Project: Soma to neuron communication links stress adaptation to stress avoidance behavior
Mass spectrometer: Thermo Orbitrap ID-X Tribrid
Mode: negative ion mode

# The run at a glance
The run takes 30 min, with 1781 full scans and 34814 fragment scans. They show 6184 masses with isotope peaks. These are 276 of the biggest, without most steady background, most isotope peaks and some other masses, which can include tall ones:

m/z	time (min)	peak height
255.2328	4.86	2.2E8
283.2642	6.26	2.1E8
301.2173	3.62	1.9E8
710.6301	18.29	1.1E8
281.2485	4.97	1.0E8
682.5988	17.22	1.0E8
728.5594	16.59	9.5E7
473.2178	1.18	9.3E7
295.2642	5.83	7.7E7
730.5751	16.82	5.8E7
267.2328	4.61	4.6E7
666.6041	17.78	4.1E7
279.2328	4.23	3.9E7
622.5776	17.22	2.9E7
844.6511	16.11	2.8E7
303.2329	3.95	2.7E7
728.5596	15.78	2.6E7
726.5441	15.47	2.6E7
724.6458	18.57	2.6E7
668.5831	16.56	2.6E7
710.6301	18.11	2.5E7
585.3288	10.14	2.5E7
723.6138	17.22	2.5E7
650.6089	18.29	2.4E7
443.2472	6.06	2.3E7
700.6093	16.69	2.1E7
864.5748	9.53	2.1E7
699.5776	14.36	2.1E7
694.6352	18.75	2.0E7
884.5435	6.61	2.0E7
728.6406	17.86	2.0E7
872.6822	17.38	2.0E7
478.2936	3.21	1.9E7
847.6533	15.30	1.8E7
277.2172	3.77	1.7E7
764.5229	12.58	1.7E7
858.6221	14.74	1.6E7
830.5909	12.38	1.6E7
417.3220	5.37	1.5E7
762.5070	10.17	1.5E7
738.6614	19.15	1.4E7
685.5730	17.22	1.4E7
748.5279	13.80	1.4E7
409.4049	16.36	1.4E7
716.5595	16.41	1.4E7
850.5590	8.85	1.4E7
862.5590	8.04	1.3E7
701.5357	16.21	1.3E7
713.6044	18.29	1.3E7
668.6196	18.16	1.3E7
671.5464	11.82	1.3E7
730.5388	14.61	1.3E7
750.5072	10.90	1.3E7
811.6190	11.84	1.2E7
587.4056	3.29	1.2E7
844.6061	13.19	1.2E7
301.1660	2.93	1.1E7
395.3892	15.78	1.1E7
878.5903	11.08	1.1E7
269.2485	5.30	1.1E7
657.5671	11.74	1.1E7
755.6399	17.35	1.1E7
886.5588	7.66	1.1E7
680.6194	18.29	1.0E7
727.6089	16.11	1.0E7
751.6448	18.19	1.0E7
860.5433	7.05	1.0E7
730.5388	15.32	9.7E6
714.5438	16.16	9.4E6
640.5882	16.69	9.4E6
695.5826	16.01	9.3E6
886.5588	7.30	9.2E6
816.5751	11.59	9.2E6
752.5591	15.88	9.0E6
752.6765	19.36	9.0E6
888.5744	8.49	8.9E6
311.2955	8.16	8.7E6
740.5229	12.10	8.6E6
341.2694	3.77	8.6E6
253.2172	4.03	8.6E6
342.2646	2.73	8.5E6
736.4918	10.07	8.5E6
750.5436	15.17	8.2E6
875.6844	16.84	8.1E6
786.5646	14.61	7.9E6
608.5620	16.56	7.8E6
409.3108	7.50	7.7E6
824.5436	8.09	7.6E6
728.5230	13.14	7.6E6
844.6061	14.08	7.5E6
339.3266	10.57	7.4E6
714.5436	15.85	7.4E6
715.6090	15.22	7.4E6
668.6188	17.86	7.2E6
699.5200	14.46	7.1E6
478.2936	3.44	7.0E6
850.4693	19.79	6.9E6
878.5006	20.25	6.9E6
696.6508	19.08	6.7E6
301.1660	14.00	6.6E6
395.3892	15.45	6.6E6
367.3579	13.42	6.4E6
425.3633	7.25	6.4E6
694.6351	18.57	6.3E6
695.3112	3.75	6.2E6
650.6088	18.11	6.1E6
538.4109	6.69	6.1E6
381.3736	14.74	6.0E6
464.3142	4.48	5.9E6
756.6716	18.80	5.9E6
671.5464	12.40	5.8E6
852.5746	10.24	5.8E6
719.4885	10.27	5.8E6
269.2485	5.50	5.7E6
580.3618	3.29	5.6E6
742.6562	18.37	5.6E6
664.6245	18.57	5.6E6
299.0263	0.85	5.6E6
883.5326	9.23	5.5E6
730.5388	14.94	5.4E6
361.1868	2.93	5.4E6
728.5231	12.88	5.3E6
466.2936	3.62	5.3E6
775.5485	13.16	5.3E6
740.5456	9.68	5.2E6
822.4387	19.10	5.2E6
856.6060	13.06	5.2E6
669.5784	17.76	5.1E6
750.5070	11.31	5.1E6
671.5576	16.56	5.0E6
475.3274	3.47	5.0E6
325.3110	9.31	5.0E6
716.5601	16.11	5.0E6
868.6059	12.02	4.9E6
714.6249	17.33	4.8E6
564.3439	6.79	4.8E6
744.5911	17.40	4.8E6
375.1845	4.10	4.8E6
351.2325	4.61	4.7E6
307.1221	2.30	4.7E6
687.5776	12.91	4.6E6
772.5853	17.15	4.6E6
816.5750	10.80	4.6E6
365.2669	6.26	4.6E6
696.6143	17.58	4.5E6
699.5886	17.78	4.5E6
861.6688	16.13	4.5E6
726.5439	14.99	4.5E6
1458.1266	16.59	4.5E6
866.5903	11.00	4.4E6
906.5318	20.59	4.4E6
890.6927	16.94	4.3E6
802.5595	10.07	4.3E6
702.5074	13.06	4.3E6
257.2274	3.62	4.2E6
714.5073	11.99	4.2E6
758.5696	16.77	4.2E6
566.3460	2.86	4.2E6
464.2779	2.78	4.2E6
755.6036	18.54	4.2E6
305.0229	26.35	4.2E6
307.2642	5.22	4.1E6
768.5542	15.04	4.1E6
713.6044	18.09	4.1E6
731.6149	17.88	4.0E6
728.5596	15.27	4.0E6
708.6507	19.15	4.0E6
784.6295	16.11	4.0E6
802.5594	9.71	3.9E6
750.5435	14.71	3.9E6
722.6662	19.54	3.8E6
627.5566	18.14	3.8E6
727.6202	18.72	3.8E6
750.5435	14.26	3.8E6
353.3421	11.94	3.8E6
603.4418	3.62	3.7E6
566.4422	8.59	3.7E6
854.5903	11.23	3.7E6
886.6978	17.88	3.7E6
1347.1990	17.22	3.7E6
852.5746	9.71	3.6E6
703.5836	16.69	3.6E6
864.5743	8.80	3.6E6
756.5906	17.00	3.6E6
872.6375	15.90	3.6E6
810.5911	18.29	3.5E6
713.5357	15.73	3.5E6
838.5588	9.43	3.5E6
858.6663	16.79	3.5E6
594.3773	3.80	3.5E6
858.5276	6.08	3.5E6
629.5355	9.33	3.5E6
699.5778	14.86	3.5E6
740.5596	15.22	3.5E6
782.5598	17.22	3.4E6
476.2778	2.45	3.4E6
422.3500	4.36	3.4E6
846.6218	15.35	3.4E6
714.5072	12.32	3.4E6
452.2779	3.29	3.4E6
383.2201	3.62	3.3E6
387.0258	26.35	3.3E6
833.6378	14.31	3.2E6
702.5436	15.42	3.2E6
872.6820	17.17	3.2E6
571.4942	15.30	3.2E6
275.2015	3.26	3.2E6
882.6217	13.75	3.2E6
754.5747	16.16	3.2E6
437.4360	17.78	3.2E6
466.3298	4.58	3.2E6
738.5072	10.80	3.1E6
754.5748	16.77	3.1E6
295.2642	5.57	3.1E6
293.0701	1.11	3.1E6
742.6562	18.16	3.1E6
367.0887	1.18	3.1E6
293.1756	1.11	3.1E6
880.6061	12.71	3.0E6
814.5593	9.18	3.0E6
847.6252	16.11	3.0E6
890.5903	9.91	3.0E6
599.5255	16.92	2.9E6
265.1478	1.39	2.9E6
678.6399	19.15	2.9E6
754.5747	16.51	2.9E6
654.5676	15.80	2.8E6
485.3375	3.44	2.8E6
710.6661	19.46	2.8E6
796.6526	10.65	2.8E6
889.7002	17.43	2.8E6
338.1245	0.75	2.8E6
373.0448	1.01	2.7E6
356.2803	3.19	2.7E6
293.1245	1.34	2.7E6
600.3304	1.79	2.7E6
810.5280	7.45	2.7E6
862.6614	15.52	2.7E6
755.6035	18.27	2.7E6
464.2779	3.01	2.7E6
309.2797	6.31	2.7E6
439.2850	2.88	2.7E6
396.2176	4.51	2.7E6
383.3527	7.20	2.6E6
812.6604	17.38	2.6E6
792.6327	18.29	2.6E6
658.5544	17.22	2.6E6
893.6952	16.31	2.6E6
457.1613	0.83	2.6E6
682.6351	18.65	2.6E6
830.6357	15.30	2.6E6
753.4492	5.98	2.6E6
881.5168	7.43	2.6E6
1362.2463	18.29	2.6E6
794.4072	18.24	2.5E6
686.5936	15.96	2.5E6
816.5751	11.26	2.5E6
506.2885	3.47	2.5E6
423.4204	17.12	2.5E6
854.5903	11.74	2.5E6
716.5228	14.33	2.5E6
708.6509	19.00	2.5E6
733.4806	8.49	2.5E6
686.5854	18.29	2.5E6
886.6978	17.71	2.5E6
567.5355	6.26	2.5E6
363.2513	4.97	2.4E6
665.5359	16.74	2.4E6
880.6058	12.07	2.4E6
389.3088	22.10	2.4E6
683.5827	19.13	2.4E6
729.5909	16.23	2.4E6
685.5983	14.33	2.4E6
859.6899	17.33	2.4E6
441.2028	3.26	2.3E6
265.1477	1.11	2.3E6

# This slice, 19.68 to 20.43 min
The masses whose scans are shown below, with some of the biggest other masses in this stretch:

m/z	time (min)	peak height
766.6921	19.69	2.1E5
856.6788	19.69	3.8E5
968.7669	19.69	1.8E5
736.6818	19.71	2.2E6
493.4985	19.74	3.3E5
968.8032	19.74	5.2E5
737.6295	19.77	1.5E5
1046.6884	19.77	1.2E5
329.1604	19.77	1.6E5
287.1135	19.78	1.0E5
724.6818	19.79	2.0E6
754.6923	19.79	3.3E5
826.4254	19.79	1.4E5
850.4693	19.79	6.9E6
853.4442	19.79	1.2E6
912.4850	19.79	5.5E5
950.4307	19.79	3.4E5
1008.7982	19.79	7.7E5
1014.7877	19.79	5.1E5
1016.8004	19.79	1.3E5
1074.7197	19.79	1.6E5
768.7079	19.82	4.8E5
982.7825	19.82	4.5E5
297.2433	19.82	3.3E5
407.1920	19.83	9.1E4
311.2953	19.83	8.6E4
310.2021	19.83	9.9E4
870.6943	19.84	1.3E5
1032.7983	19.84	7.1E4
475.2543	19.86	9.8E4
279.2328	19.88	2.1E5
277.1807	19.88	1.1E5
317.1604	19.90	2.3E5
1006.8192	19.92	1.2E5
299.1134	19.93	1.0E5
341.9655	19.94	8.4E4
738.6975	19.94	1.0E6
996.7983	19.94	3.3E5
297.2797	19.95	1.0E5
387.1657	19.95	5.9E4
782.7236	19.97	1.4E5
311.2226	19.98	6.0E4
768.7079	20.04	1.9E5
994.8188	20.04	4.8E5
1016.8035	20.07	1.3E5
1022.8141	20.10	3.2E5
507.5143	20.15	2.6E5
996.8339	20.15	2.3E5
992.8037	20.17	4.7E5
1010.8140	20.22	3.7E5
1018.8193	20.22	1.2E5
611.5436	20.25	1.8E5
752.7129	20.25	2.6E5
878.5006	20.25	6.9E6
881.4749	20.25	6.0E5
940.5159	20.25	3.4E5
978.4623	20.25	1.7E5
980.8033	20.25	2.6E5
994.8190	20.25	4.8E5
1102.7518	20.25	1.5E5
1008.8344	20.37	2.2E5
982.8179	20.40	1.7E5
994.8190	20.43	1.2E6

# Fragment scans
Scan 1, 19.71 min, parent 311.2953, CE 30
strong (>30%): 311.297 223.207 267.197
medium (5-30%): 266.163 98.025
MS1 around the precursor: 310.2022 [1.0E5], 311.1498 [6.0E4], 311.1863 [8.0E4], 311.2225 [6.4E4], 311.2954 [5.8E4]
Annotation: Ion formula probably C20H39O2-. The spectrum may be mixed.

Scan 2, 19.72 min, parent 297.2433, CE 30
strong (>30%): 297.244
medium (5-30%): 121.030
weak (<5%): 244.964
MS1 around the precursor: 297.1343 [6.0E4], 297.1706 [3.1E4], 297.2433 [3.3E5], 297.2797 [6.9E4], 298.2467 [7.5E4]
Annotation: Ion formula probably C18H33O3-. A better scan would help confirm this.

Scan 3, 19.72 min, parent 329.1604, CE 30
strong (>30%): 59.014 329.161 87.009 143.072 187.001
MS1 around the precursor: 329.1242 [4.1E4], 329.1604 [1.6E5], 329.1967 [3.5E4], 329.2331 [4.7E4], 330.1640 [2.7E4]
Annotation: Ion formula C16H25O7-; adduct and structure open. A better scan would help confirm this. Confidence 0.92.
Fragment ions: 329.161 = C16H25O7- precursor | 143.072 = C7H11O3- | 87.009 = C3H3O3- | 59.014 = C2H3O2-

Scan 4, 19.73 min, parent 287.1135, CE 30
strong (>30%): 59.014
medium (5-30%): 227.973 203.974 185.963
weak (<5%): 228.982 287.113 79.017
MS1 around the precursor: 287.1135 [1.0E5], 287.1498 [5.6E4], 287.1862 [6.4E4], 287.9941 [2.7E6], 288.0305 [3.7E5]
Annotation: Ion formula probably C13H19O7-. Another ion of the same compound would help confirm this. Confidence 0.53. The spectrum may be mixed.
Fragment ions: 287.113 = C13H19O7- precursor | 59.014 = C2H3O2-

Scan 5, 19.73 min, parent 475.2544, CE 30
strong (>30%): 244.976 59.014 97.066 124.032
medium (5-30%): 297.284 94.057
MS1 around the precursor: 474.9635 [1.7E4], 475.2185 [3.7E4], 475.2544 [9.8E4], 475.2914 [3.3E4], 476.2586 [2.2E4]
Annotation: Ion formula probably C23H39O10-. Another ion of the same compound would help confirm this. The spectrum may be mixed.

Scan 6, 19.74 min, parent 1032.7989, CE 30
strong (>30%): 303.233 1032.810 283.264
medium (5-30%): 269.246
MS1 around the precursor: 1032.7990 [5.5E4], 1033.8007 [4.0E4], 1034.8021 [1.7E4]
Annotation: Ion formula probably C61H111NO9P-. Confidence 0.65.
Fragment ions: 1032.810 = C61H111NO9P- precursor | 303.233 = C20H31O2- | 283.264 = C18H35O2-
Chance of each structure for C61H112NO9P [M-H]-: 0.10 CCCCCC=CCC=CCC=CCC=CCCCC(=O)OC(COC(=O)CCCCCCCCCCCCCCCCC)COP(=O)(O)OCCNC(=O)CCCCCCCCCCCCCCCCC | 0.90 none of these

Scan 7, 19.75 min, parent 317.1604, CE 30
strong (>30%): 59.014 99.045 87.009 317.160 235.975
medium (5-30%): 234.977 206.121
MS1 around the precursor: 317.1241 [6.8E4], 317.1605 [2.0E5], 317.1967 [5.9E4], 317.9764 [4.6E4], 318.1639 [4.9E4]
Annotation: Ion formula probably C15H25O7-. Confidence 0.84.
Fragment ions: 317.160 = C15H25O7- precursor | 99.045 = C5H7O2- | 87.009 = C3H3O3- | 59.014 = C2H3O2-

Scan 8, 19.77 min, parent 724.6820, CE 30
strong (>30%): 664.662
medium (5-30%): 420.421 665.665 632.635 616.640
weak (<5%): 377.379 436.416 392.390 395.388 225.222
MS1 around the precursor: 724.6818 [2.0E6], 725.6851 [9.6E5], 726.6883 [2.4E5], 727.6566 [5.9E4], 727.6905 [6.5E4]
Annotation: Ion formula C45H90NO5-; adduct and structure open. Confidence 1.00. Likely class: Sphingolipids.
Fragment ions: 664.662 = C43H86NO3- (C2H4O2 lost) | 632.635 = C42H82NO2- (C3H8O3 lost) | 616.640 = C42H82NO- | 436.416 = C28H54NO2- | 420.421 = C28H54NO- | 377.379 = C26H49O-

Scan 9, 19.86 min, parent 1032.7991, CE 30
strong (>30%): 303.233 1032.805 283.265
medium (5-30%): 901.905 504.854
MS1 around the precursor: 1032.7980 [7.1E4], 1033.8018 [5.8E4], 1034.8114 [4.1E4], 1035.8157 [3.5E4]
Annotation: C61H111NO9P-; most likely C61H112NO9P as [M-H]-. No structure assigned. Confidence 0.71.
Fragment ions: 1032.805 = C61H111NO9P- precursor | 303.233 = C20H31O2- | 283.265 = C18H35O2-
Chance of each structure for C61H112NO9P [M-H]-: 0.29 CCCCCC=CCC=CCC=CCC=CCCCC(=O)OC(COC(=O)CCCCCCCCCCCCCCCCC)COP(=O)(O)OCCNC(=O)CCCCCCCCCCCCCCCCC | 0.07 CCC=CCC=CCC=CCC=CCCCCCCC(=O)OC(COC(=O)CCCCCCCCCCCCCCCCC)COP(=O)(O)OCCNC(=O)CCCCCCCCCCCCCCCCC | 0.04 CCC=CCC=CCC=CCC=CCCCCCCC(=O)OCC(COP(=O)(O)OCCNC(=O)CCCCCCCCC)OC(=O)CCCCCCCCCCCCCCCCCCCCCCCCC | 0.03 CCC=CCC=CCC=CCC=CCCCCCCC(=O)OCC(COP(=O)(O)OCCNC(=O)CCCCC)OC(=O)CCCCCCCCCCCCCCCCCCCCCCCCCCCCC | 0.03 CCC=CCC=CCC=CCC=CCCCCCCC(=O)OCC(COP(=O)(O)OCCNC(=O)CCCCCCC)OC(=O)CCCCCCCCCCCCCCCCCCCCCCCCCCC | 0.54 none of these

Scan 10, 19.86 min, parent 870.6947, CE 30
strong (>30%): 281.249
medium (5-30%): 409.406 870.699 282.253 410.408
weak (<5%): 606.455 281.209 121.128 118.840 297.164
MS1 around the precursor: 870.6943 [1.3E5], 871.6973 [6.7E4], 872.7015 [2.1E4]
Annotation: C50H97NO8P-; most likely C50H98NO8P as [M-H]-. No structure assigned. Confidence 0.96. Likely class: Glycerophospholipids.
Fragment ions: 870.699 = C50H97NO8P- precursor | 409.406 = C27H53O2- | 281.249 = C18H33O2-

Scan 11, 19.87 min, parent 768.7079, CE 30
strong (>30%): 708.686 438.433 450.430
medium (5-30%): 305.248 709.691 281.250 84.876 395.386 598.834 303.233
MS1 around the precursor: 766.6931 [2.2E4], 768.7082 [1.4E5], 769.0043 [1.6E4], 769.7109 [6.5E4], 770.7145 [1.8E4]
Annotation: A weak lead: Cer 45:0;O3, C45H91NO4, [M+CH3COO]-.

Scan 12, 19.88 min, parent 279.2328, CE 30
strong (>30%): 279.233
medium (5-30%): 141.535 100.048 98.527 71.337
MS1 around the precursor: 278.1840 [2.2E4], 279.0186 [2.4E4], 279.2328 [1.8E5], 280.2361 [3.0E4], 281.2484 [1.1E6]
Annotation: Ion formula probably C18H31O2-. Possibly formed in the source.

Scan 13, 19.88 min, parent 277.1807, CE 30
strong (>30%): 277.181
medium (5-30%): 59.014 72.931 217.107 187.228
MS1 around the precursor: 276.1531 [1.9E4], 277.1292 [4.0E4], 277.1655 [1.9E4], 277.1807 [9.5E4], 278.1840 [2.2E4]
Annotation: Ion formula C17H25O3-; adduct and structure open.

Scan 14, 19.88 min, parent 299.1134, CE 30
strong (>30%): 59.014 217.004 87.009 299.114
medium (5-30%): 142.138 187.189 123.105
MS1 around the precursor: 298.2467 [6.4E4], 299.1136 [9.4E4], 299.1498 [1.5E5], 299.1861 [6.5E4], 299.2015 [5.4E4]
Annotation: Ion formula probably C14H19O7-. A better scan would help confirm this. The spectrum may be mixed.

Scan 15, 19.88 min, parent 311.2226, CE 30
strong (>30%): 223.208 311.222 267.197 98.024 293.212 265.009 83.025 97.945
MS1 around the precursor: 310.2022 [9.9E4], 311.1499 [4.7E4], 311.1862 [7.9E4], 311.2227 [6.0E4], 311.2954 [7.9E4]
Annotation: Ion formula C18H31O4-; adduct and structure open. A better scan would help confirm this. The spectrum may be mixed.

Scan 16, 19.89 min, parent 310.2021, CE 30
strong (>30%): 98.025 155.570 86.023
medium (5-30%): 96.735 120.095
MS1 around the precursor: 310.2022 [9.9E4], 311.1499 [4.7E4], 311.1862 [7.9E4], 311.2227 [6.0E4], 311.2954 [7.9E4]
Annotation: Ion formula probably C17H28NO4-. Confidence 0.85.
Fragment ions: 120.095 = C9H12-• | 98.025 = C4H4NO2-

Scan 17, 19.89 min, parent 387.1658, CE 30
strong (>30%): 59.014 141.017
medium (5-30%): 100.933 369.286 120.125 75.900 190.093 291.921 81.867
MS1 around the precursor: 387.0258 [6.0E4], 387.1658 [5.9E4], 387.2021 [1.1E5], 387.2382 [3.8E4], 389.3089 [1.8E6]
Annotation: Ion formula probably C18H27O9-. A better scan would help confirm this. Some main peaks are unassigned, so the spectrum may be mixed. The spectrum may be mixed.

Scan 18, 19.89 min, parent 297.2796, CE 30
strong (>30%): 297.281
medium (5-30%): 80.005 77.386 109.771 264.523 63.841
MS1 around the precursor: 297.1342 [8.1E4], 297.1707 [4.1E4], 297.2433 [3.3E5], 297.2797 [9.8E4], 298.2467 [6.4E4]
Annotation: Ion formula probably C19H37O2-. A better scan would help confirm this. The spectrum may be mixed.

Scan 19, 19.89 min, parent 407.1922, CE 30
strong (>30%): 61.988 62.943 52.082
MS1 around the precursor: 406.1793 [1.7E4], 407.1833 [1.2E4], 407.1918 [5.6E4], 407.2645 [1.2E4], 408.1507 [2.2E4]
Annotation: Ion formula C18H31O10-; adduct and structure open. Another ion of the same compound would help confirm this. Some main peaks are unassigned, so the spectrum may be mixed.

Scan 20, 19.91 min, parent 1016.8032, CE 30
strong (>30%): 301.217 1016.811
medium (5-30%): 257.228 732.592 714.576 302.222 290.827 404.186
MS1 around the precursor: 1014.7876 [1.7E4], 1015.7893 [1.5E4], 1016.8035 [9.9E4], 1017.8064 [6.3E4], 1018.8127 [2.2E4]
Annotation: C61H111NO8P-; most likely C61H112NO8P as [M-H]-. No structure assigned. Confidence 0.90. Likely class: Glycerophospholipids.
Fragment ions: 1016.811 = C61H111NO8P- precursor | 732.592 = C41H83NO7P- | 404.186 = C25H26NO4- | 301.217 = C20H29O2- | 257.228 = C19H29-

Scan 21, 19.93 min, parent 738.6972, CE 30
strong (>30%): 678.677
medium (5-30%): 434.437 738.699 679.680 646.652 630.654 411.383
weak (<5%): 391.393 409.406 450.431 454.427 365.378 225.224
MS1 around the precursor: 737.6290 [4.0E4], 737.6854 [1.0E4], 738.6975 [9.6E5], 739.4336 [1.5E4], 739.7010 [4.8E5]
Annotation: Ion formula C46H92NO5-; adduct and structure open. Confidence 1.00. Likely class: Sphingolipids.
Fragment ions: 738.699 = C46H92NO5- precursor | 678.677 = C44H88NO3- (C2H4O2 lost) | 646.652 = C43H84NO2- (C3H8O3 lost) | 450.431 = C29H56NO2- | 434.437 = C29H56NO- | 411.383 = C26H51O3- | 409.406 = C27H53O2-

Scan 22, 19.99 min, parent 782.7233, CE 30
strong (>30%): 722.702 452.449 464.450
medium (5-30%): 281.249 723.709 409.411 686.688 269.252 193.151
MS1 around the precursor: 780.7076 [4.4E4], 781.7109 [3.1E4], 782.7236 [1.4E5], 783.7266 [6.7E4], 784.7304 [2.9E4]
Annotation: Lipid Cer 46:0;O3 (C46H93NO4, [M+CH3COO]-); chains and positions are not fixed. Confidence 0.98.
Fragment ions: 722.702 = C46H92NO4- (C2H4O2 lost) | 281.249 = C18H33O2-

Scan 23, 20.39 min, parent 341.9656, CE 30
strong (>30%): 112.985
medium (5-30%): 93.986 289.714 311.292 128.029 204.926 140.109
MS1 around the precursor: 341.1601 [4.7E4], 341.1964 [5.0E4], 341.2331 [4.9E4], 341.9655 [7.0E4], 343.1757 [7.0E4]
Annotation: Likely inorganic or metal-containing ion. Confidence 0.65. The spectrum may be mixed.

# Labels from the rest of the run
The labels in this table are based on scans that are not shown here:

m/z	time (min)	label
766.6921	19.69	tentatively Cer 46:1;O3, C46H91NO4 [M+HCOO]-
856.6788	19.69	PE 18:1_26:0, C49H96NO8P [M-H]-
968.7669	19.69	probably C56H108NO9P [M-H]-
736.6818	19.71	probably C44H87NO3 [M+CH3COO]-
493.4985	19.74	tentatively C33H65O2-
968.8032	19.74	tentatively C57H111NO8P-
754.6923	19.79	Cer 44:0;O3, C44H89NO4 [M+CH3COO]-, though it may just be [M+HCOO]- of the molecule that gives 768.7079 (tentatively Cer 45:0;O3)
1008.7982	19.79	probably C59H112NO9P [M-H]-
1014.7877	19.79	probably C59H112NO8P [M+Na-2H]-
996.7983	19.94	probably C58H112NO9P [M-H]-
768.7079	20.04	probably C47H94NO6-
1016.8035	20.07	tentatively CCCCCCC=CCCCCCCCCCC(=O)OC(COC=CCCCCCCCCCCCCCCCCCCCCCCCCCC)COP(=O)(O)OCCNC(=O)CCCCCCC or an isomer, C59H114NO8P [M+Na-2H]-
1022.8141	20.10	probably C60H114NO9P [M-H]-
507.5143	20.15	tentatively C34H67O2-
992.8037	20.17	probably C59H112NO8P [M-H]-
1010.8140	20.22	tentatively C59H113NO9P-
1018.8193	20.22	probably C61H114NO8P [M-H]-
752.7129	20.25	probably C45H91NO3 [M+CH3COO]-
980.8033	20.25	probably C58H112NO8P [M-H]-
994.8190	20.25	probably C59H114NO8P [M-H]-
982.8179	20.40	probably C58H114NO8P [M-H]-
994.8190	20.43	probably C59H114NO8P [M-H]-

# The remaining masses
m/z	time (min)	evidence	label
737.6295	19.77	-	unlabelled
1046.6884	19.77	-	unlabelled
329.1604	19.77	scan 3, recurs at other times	probably C16H25O7- (perhaps background, or a peak's tail)
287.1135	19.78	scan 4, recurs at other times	tentatively C13H19O7- (the spectrum may be mixed) (perhaps background, or a peak's tail)
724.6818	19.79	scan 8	C45H90NO5-
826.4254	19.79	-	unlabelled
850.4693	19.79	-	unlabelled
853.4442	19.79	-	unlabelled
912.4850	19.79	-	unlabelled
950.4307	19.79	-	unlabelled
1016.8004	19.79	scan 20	probably C61H112NO8P [M-H]-
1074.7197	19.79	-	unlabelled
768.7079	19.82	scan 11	tentatively Cer 45:0;O3, C45H91NO4 [M+CH3COO]-
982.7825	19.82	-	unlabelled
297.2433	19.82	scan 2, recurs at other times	tentatively C18H33O3- (perhaps background, or a peak's tail)
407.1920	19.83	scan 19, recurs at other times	probably C18H31O10- (the spectrum may be mixed) (perhaps background, or a peak's tail)
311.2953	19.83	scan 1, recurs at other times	tentatively C20H39O2- (the spectrum may be mixed) (perhaps background, or a peak's tail)
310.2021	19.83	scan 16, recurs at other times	tentatively C17H28NO4- (perhaps background, or a peak's tail)
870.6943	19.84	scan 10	probably C50H98NO8P [M-H]-
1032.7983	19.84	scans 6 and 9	probably C61H112NO9P [M-H]-
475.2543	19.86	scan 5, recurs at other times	tentatively C23H39O10- (the spectrum may be mixed) (perhaps background, or a peak's tail)
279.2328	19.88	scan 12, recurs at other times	tentatively C18H31O2- (perhaps background, or a peak's tail)
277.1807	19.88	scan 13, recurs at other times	probably C17H25O3- (perhaps background, or a peak's tail)
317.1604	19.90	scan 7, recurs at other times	tentatively C15H25O7- (perhaps background, or a peak's tail)
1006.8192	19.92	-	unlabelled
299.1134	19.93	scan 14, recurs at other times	tentatively C14H19O7- (the spectrum may be mixed) (perhaps background, or a peak's tail)
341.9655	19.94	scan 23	probably an inorganic or metal-containing ion
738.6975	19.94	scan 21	C46H92NO5-
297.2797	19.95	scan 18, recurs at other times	tentatively C19H37O2- (the spectrum may be mixed) (perhaps background, or a peak's tail)
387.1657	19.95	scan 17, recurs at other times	tentatively C18H27O9- (the spectrum may be mixed) (perhaps background, or a peak's tail)
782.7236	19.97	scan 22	Cer 46:0;O3, C46H93NO4 [M+CH3COO]-
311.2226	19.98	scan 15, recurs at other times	probably C18H31O4- (the spectrum may be mixed) (perhaps background, or a peak's tail)
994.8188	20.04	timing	probably [M-H]- of the molecule that gives 1016.8035 (C59H114NO8P)
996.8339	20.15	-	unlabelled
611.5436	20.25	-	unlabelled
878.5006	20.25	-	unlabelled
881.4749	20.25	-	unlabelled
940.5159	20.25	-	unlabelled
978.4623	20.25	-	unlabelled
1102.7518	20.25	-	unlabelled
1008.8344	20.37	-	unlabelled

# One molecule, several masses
- At 20.07 min, 2 masses probably come from one molecule, tentatively CCCCCCC=CCCCCCCCCCC(=O)OC(COC=CCCCCCCCCCCCCCCCCCCCCCCCCCC)COP(=O)(O)OCCNC(=O)CCCCCCC or an isomer (C59H114NO8P): 1016.8035 [M+Na-2H]- and 994.8188 [M-H]-.